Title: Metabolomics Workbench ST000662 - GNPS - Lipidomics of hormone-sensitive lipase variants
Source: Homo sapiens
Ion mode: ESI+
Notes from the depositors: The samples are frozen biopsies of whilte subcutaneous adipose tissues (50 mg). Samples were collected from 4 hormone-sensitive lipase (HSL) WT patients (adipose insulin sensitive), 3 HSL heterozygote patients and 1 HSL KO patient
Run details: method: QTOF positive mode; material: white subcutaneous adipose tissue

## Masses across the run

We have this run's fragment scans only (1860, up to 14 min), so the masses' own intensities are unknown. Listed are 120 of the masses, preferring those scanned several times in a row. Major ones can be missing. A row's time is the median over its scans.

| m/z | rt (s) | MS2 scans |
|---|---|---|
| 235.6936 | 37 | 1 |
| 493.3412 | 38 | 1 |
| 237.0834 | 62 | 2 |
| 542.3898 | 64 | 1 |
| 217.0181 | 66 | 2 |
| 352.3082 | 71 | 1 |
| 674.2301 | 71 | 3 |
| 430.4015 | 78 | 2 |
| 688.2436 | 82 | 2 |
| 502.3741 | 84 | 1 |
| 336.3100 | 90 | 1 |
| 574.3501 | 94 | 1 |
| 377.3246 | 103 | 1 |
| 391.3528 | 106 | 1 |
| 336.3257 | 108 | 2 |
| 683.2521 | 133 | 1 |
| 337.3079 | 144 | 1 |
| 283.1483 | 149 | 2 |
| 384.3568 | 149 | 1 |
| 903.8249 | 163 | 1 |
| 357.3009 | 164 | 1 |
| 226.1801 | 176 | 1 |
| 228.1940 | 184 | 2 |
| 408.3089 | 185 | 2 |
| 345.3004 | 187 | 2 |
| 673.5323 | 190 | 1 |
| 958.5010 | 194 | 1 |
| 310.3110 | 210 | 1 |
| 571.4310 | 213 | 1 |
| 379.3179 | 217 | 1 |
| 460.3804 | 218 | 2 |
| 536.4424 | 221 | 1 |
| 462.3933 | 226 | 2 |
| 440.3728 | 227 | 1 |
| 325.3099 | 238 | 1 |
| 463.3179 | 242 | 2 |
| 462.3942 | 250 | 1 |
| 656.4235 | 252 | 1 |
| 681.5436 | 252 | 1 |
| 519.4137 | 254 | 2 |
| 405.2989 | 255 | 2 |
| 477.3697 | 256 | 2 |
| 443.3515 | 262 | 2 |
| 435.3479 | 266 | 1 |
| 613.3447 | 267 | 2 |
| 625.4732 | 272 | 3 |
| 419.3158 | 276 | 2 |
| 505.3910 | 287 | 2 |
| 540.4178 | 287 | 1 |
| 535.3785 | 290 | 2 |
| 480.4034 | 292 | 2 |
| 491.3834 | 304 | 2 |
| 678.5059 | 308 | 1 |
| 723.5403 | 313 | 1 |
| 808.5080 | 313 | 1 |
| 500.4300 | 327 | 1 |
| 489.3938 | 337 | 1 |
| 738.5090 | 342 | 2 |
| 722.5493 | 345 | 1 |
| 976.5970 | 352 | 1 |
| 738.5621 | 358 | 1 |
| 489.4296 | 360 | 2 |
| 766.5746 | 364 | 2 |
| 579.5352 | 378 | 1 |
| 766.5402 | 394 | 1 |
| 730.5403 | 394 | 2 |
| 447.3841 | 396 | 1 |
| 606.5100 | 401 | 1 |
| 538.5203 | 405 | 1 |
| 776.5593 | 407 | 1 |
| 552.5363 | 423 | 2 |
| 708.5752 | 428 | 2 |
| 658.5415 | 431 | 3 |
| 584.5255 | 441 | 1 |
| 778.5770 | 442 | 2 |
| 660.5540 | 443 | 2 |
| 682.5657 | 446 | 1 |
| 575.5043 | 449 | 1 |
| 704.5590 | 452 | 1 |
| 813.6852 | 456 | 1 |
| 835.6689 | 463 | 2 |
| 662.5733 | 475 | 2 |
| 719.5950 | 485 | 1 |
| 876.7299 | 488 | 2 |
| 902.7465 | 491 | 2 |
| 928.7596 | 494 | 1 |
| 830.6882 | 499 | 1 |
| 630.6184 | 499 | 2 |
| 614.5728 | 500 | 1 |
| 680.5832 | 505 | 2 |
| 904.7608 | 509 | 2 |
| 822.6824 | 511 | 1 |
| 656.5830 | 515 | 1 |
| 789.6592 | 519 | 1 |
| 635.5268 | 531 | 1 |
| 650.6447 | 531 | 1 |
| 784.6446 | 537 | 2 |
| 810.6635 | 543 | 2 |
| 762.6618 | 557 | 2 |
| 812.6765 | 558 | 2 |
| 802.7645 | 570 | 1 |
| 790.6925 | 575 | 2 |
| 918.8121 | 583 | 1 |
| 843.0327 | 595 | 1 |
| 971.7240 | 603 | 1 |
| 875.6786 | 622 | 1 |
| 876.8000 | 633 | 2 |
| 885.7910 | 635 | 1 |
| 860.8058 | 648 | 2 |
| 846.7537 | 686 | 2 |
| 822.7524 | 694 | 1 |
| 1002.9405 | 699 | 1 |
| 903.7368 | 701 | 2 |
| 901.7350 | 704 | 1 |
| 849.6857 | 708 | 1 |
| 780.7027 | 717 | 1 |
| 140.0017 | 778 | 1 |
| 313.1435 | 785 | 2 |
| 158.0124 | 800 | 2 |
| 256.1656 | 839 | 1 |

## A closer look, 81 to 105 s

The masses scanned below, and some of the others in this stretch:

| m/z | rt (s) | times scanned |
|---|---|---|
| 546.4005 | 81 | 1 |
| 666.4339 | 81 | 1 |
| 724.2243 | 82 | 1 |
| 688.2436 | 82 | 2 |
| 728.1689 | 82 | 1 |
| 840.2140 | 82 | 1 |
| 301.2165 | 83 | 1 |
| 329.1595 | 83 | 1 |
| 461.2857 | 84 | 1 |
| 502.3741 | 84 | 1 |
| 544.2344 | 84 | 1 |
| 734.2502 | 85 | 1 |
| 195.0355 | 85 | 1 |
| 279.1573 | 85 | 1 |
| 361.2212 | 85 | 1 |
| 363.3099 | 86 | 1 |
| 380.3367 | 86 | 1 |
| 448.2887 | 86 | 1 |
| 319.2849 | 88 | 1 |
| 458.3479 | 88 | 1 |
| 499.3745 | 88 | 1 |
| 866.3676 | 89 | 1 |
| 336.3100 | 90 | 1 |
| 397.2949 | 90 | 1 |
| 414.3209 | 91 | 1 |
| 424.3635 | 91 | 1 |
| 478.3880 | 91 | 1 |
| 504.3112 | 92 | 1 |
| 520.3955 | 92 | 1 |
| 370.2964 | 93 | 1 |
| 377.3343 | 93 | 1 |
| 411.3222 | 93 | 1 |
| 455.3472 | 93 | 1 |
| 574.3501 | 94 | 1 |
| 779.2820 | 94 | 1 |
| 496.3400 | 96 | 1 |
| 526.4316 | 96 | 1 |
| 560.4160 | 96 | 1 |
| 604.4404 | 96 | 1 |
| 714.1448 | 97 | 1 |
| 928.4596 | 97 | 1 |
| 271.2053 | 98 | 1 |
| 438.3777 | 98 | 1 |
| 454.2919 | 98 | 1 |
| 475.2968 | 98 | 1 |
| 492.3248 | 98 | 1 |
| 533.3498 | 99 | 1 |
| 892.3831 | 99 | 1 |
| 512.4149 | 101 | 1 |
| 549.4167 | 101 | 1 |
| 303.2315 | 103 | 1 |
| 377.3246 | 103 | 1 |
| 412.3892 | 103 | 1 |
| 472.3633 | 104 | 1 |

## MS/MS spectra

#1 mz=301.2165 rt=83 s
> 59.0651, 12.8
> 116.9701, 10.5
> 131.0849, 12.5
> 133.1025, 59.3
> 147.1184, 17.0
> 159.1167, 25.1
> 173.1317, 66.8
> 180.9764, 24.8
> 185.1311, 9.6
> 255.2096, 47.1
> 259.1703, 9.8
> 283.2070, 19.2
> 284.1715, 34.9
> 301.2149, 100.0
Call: The ion is C20H29O2+.

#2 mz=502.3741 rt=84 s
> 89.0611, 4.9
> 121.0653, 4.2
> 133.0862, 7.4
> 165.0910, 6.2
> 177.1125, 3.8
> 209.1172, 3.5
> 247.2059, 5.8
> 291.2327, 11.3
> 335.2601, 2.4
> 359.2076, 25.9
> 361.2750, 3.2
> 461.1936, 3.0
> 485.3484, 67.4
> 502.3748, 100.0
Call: Likely formula C27H48O7 ([M+NH4]+, ion C27H52NO7+). Likely class: Benzene and substituted derivatives.
Fragment ions:
- 121.0653: C8H9O+
- 165.0910: C10H13O2+
- 209.1172: C12H17O3+
- 247.2059: C17H27O+
- 359.2076: C18H31O7+
- 485.3484: C27H49O7+
- 502.3748: C27H52NO7+ precursor
Possible structures for C27H48O7 [M+NH4]+ (probability):
- CCCCCCC(C)(C)c1ccc(OCCOCCOCCOCCOCCOCCO)cc1 (0.13)
- CCCCCCCCCc1ccc(OCCOCCOCCOCCOCCOCCO)cc1 (0.12)
- something else (0.75)

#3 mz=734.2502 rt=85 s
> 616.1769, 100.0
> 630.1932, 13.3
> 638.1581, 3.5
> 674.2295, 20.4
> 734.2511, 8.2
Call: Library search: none. Formula candidates: C31H44NO19+, score 0.67. The first would be C31H40O19 as [M+NH4]+. If C31H44NO19+: assigned ions: 674.2295 C29H40NO17+, 630.1932 C23H36NO19+, 616.1769 C22H34NO19+. Precursor loses C2H4O2 to 674.2295.

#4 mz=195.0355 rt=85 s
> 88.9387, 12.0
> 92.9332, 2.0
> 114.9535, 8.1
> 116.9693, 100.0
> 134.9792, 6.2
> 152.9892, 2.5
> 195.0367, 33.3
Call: Reads as inorganic or metal-containing ion.

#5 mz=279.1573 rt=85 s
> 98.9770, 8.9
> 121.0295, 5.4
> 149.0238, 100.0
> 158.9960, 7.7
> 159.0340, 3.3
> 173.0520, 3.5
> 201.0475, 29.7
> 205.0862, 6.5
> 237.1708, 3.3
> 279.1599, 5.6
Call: Probably not a sample metabolite as such: calcium adduct ion, CaC10H27N2O4+.

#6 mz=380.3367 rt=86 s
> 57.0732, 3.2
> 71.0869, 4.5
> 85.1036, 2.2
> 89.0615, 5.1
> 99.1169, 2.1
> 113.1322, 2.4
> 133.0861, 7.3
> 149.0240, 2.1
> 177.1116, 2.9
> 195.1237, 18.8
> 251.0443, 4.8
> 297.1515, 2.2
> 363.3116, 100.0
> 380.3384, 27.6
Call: Likely 3,6,9,12-Tetraoxatetracosan-1-ol, CCCCCCCCCCCCOCCOCCOCCOCCO or a close isomer (C20H42O5, [M+NH4]+). Likely class: Organooxygen compounds.
Fragment ions:
- 195.1237: C8H19O5+
- 363.3116: C20H43O5+
- 380.3384: C20H46NO5+ precursor

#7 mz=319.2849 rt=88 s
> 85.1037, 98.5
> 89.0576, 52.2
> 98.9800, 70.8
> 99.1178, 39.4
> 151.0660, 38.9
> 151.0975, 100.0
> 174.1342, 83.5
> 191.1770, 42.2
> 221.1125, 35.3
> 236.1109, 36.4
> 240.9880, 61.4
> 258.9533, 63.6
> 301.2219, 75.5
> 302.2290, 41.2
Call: Tentative composition C18H39O4+.

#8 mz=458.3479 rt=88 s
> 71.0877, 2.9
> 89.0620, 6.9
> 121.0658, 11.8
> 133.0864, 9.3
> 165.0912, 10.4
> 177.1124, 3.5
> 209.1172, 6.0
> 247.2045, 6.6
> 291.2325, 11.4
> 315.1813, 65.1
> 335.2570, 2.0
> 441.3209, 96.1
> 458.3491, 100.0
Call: Likely formula C25H44O6 ([M+NH4]+, ion C25H48NO6+). Likely class: Benzene and substituted derivatives.
Fragment ions:
- 121.0658: C8H9O+
- 165.0912: C10H13O2+
- 209.1172: C12H17O3+
- 315.1813: C16H27O6+
- 441.3209: C25H45O6+
- 458.3491: C25H48NO6+ precursor
Possible structures for C25H44O6 [M+NH4]+ (probability):
- CCCCCCC(C)(C)c1ccc(OCCOCCOCCOCCOCCO)cc1 (0.50)
- CCCCCCCCCc1ccc(OCCOCCOCCOCCOCCO)cc1 (0.06)
- CCC(C)CCC(CC)c1ccc(OCCOCCOCCOCCOCCO)cc1 (0.04)
- CCCCCC(C)(CC)c1ccc(OCCOCCOCCOCCOCCO)cc1 (0.04)
- something else (0.36)

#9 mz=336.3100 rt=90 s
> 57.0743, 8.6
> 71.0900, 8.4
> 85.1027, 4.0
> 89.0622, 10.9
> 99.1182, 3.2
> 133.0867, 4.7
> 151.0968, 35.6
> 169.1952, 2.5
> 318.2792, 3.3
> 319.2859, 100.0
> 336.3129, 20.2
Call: Tentatively Triethylene Glycol Monododecyl Ether, CCCCCCCCCCCCOCCOCCOCCO or a related isomer (C18H38O4, [M+NH4]+). Likely class: Organooxygen compounds.
Fragment ions:
- 151.0968: C6H15O4+
- 319.2859: C18H39O4+
- 336.3129: C18H42NO4+ precursor

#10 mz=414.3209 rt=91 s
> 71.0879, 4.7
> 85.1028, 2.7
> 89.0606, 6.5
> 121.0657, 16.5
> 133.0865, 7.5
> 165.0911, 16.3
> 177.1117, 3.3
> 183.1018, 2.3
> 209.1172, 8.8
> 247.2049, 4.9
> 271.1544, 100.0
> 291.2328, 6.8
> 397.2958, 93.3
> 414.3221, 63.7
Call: The ion is C23H44NO5+.
Fragment ions:
- 121.0657: C8H9O+
- 165.0911: C10H13O2+
- 209.1172: C12H17O3+
- 271.1544: C14H23O5+
- 397.2958: C23H41O5+
- 414.3221: C23H44NO5+ precursor

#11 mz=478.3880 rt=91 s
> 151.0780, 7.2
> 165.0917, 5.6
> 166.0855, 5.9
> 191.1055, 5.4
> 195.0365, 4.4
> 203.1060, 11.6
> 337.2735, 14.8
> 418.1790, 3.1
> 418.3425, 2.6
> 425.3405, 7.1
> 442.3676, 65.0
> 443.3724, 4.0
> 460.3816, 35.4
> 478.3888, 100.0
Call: The ion is C29H52NO4+.
Fragment ions:
- 165.0917: C10H13O2+
- 203.1060: C13H15O2+
- 337.2735: C21H37O3+
- 425.3405: C29H45O2+
- 442.3676: C29H48NO2+
- 460.3816: C29H50NO3+
- 478.3888: C29H52NO4+ precursor

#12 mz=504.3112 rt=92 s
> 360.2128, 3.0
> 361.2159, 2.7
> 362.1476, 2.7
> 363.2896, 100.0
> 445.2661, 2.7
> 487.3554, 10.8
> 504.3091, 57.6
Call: Level 3: LPE 20:3 | C25H46NO7P | [M+H]+.
Fragment ions:
- 363.2896: C23H39O3+
- 504.3091: C25H47NO7P+ precursor

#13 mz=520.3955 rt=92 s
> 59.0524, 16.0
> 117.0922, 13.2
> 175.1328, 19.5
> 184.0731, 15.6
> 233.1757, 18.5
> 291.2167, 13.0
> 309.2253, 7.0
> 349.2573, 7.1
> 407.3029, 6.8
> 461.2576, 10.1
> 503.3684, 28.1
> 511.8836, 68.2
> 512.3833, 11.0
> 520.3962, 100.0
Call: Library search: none. No formula scored well. Precursor loses NH3 to 503.3684. Fragments with one fitting formula: 117.0922 C6H13O2+.

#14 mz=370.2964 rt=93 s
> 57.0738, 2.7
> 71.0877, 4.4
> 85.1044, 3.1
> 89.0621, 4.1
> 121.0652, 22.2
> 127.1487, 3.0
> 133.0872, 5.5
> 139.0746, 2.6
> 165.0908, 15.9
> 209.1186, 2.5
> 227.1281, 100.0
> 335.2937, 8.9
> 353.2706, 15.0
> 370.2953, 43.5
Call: Likely formula C21H36O4 ([M+NH4]+, ion C21H40NO4+). Likely class: Phenol ethers.
Fragment ions:
- 121.0652: C8H9O+
- 165.0908: C10H13O2+
- 227.1281: C12H19O4+
- 353.2706: C21H37O4+
- 370.2953: C21H40NO4+ precursor
Possible structures for C21H36O4 [M+NH4]+ (probability):
- CCCCCCC(C)(C)c1ccc(OCCOCCOCCO)cc1 (0.29)
- something else (0.71)

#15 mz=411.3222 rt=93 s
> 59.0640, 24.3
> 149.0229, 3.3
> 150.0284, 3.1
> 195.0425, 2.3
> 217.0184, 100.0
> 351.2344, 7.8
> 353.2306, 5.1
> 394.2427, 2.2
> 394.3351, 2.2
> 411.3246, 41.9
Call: Tentative composition C23H43N2O4+. Another ion of the same compound would help confirm this. Much of the strong signal is not assigned to this ion.

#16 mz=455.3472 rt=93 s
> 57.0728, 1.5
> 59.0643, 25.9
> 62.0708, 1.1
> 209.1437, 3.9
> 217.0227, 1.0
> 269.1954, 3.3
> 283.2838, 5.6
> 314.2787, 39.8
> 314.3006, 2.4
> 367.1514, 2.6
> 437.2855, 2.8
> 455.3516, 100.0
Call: The ion is C25H47N2O5+. Another ion of the same compound would help confirm this.

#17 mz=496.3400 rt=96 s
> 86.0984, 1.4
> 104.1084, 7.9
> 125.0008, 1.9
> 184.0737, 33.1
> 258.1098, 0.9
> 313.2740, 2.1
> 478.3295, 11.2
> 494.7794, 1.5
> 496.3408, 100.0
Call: LPC 16:0, C24H50NO7P, [M+H]+; lysophosphatidylcholine by its class-specific fragments.
Fragment ions:
- 125.0008: C2H6O4P+
- 184.0737: C5H15NO4P+
- 313.2740: C19H37O3+
- 478.3295: C24H49NO6P+
- 496.3408: C24H51NO7P+ precursor

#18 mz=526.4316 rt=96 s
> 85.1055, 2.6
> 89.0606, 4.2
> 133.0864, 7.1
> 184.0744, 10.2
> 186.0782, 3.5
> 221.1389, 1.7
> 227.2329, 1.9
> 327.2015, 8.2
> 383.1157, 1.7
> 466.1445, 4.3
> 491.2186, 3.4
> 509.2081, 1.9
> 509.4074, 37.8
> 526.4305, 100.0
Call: Likely formula C27H56O8 ([M+NH4]+, ion C27H60NO8+). Likely class: Organooxygen compounds.
Fragment ions:
- 327.2015: C14H31O8+
- 509.4074: C27H57O8+
- 526.4305: C27H60NO8+ precursor
Possible structures for C27H56O8 [M+NH4]+ (probability):
- CCCCCCCCCCCCCOCCOCCOCCOCCOCCOCCOCCO (0.19)
- CC(C)CCCCCCCCCCOCCOCCOCCOCCOCCOCCOCCO (0.14)
- something else (0.67)

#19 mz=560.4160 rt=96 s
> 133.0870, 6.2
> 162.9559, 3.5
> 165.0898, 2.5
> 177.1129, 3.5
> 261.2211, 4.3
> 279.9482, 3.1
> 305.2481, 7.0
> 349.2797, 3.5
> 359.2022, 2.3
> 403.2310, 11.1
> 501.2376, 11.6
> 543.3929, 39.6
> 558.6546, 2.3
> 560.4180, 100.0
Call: Likely formula C30H54O8 ([M+NH4]+, ion C30H58NO8+). This scan alone may not settle the call.
Fragment ions:
- 261.2211: C18H29O+
- 305.2481: C20H33O2+
- 543.3929: C30H55O8+
- 560.4180: C30H58NO8+ precursor

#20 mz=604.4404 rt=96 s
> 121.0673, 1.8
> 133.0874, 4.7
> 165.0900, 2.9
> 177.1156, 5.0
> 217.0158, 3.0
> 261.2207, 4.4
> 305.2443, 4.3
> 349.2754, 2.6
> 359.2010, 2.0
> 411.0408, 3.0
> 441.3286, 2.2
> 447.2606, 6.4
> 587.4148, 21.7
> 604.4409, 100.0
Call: Tentative composition C32H62NO9+. This scan alone may not settle the call.
Fragment ions:
- 177.1156: C11H15NO+•
- 261.2207: C18H29O+
- 447.2606: C22H39O9+
- 587.4148: C32H59O9+
- 604.4409: C32H62NO9+ precursor

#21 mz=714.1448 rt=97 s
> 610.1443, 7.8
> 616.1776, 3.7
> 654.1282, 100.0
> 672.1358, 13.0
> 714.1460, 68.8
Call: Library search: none. No formula scored well. Precursor loses C2H2O to 672.1358, C2H4O2 to 654.1282.

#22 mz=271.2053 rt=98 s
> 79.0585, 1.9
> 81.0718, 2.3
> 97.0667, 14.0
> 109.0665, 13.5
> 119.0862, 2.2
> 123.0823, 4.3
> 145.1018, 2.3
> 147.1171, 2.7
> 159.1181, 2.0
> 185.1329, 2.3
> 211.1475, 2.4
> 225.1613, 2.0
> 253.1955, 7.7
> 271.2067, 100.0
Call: Likely formula C19H26O ([M+H]+, ion C19H27O+).

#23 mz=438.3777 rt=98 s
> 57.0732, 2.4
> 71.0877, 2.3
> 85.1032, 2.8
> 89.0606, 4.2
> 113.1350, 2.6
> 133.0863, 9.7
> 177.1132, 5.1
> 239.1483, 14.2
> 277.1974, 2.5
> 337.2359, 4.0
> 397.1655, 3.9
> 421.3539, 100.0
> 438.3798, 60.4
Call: Likely formula C23H48O6 ([M+NH4]+, ion C23H52NO6+). Likely class: Organooxygen compounds.
Fragment ions:
- 239.1483: C10H23O6+
- 421.3539: C23H49O6+
- 438.3798: C23H52NO6+ precursor
Possible structures for C23H48O6 [M+NH4]+ (probability):
- 2-[2-[2-[2-(2-tridecoxyethoxy)ethoxy]ethoxy]ethoxy]ethanol, CCCCCCCCCCCCCOCCOCCOCCOCCOCCO (0.13)
- CC(C)CCCCCCCCCCOCCOCCOCCOCCOCCO (0.09)
- CCCCCCCCCCC(C)COCCOCCOCCOCCOCCO (in silico) (0.03)
- something else (0.75)

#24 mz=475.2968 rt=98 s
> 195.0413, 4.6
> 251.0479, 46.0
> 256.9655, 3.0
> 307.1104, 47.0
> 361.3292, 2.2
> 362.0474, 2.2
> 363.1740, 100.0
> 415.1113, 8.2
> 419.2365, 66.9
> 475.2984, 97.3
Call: Tentatively bis(2,4-ditert-butylphenyl) hydrogen phosphate, CC(C)(C)c1ccc(OP(=O)(O)Oc2ccc(C(C)(C)C)cc2C(C)(C)C)c(C(C)(C)C)c1 (C28H43O4P, [M+H]+). Likely class: Organic phosphoric acids and derivatives.
Fragment ions:
- 251.0479: C12H12O4P+
- 307.1104: C16H20O4P+
- 363.1740: C20H28O4P+
- 419.2365: C24H36O4P+
- 475.2984: C28H44O4P+ precursor
Possible structures for C28H43O4P [M+H]+ (probability):
- bis(2,4-ditert-butylphenyl) hydrogen phosphate, CC(C)(C)c1ccc(OP(=O)(O)Oc2ccc(C(C)(C)C)cc2C(C)(C)C)c(C(C)(C)C)c1 (0.59)
- something else (0.41)

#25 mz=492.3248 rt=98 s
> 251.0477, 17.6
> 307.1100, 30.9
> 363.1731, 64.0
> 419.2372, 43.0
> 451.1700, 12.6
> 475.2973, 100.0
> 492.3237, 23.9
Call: Elutes with scan 24, and the two masses fit one molecule, C28H43O4P, as [M+H]+ there and [M+NH4]+ here. [M+NH4]+ of C28H43O4P, probably bis(2,4-ditert-butylphenyl) hydrogen phosphate, CC(C)(C)c1ccc(OP(=O)(O)Oc2ccc(C(C)(C)C)cc2C(C)(C)C)c(C(C)(C)C)c1. Likely class: Organic phosphoric acids and derivatives.
Fragment ions:
- 251.0477: C12H12O4P+
- 307.1100: C16H20O4P+
- 363.1731: C20H28O4P+
- 419.2372: C24H36O4P+
- 475.2973: C28H44O4P+
- 492.3237: C28H47NO4P+ precursor
Possible structures for C28H43O4P [M+NH4]+ (probability):
- bis(2,4-ditert-butylphenyl) hydrogen phosphate, CC(C)(C)c1ccc(OP(=O)(O)Oc2ccc(C(C)(C)C)cc2C(C)(C)C)c(C(C)(C)C)c1 (0.73)
- something else (0.27)

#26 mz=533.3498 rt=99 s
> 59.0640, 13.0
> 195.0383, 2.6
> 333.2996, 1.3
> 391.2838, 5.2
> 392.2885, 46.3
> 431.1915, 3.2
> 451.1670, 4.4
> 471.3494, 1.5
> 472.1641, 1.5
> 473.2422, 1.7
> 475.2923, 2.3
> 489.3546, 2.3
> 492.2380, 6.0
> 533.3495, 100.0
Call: The ion is C30H50N2O4P+. Another ion of the same compound would help confirm this.

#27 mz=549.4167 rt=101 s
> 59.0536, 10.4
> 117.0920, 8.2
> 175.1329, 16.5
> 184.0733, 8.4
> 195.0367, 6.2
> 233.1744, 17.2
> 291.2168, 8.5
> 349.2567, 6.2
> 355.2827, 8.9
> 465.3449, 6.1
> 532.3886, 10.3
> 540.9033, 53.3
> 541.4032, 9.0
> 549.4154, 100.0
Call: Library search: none. No formula scored well. Fragments with one fitting formula: 117.0920 C6H13O2+.

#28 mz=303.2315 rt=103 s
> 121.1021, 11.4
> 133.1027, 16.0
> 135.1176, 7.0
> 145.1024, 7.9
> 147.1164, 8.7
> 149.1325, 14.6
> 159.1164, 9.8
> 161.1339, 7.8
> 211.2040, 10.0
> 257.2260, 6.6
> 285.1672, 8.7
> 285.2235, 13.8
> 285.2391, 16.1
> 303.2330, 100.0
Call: The ion is C20H31O2+.

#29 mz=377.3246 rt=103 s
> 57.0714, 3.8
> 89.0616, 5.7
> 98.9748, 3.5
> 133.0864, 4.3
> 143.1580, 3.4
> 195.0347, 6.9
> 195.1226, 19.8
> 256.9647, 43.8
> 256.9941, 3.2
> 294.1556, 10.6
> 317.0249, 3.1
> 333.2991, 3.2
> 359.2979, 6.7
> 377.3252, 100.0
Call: Tentative composition C21H45O5+.

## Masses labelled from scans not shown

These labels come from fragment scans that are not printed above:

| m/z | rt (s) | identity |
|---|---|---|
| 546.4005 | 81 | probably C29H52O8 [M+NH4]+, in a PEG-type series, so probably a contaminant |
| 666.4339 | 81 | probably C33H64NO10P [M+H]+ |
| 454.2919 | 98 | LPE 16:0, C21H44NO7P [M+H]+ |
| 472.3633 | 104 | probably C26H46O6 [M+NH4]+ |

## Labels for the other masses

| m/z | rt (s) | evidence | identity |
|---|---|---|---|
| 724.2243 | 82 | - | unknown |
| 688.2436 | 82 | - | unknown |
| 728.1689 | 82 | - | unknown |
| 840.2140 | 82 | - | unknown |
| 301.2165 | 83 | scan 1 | probably C20H29O2+ |
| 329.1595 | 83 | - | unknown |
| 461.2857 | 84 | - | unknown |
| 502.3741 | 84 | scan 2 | probably C27H48O7 [M+NH4]+, in a PEG-type series, so probably a contaminant |
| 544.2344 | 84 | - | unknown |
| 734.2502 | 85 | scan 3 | unknown |
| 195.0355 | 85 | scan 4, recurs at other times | probably an inorganic or metal-containing ion (perhaps background, or a peak's tail) |
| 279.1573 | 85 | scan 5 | probably a calcium adduct ion |
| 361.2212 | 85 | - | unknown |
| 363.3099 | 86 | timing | probably [M+H]+ of the molecule that gives 380.3367 (likely 3,6,9,12-Tetraoxatetracosan-1-ol or an isomer), usually a lab contaminant |
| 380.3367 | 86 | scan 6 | likely 3,6,9,12-Tetraoxatetracosan-1-ol or an isomer, C20H42O5 [M+NH4]+, usually a lab contaminant |
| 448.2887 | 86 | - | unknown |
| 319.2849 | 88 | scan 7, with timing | probably [M+H]+ of the molecule that gives 336.3100 (tentatively Triethylene Glycol Monododecyl Ether or an isomer), usually a lab contaminant |
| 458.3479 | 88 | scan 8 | probably C25H44O6 [M+NH4]+, in a PEG-type series, so probably a contaminant |
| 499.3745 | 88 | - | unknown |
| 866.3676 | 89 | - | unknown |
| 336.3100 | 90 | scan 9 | tentatively Triethylene Glycol Monododecyl Ether or an isomer, C18H38O4 [M+NH4]+, usually a lab contaminant |
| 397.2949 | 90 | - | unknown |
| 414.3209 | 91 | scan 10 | C23H44NO5+, in a PEG-type series, so probably a contaminant |
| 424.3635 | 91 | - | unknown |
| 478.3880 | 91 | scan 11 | C29H52NO4+ |
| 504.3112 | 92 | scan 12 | LPE 20:3, C25H46NO7P [M+H]+ |
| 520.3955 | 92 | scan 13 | unknown |
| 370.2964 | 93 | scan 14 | probably C21H36O4 [M+NH4]+, in a PEG-type series, so probably a contaminant |
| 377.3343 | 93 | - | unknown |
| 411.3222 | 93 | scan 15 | tentatively C23H43N2O4+ (the spectrum may be mixed) |
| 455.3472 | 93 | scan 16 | probably C25H47N2O5+ |
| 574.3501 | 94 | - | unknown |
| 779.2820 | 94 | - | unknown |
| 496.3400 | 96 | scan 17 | LPC 16:0, C24H50NO7P [M+H]+ |
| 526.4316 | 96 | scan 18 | probably C27H56O8 [M+NH4]+ |
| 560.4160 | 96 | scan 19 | probably C30H54O8 [M+NH4]+ |
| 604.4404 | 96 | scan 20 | tentatively C32H62NO9+ |
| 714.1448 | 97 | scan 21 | unknown |
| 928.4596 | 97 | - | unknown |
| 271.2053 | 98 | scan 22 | probably C19H26O [M+H]+ |
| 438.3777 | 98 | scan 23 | probably C23H48O6 [M+NH4]+ |
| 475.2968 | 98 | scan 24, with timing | probably [M+H]+ of the molecule that gives 492.3248 (C28H43O4P), usually a lab contaminant |
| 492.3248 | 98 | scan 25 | likely bis(2,4-ditert-butylphenyl) hydrogen phosphate, C28H43O4P [M+NH4]+, usually a lab contaminant |
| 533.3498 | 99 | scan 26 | probably C30H50N2O4P+ |
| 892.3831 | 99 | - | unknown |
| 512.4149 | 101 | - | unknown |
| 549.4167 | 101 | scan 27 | unknown |
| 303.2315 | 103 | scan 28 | probably C20H31O2+ |
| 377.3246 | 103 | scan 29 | tentatively C21H45O5+ |
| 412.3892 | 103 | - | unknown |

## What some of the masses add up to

- At 86 s, 2 masses probably come from one molecule, likely 3,6,9,12-Tetraoxatetracosan-1-ol or an isomer (C20H42O5), usually a lab contaminant: 380.3367 [M+NH4]+ and 363.3099 [M+H]+.
- At 90 s, 2 masses probably come from one molecule, tentatively Triethylene Glycol Monododecyl Ether or an isomer (C18H38O4), usually a lab contaminant: 336.3100 [M+NH4]+ and 319.2849 [M+H]+.
- At 98 s, 2 masses probably come from one molecule, likely bis(2,4-ditert-butylphenyl) hydrogen phosphate (C28H43O4P), usually a lab contaminant: 492.3248 [M+NH4]+ and 475.2968 [M+H]+.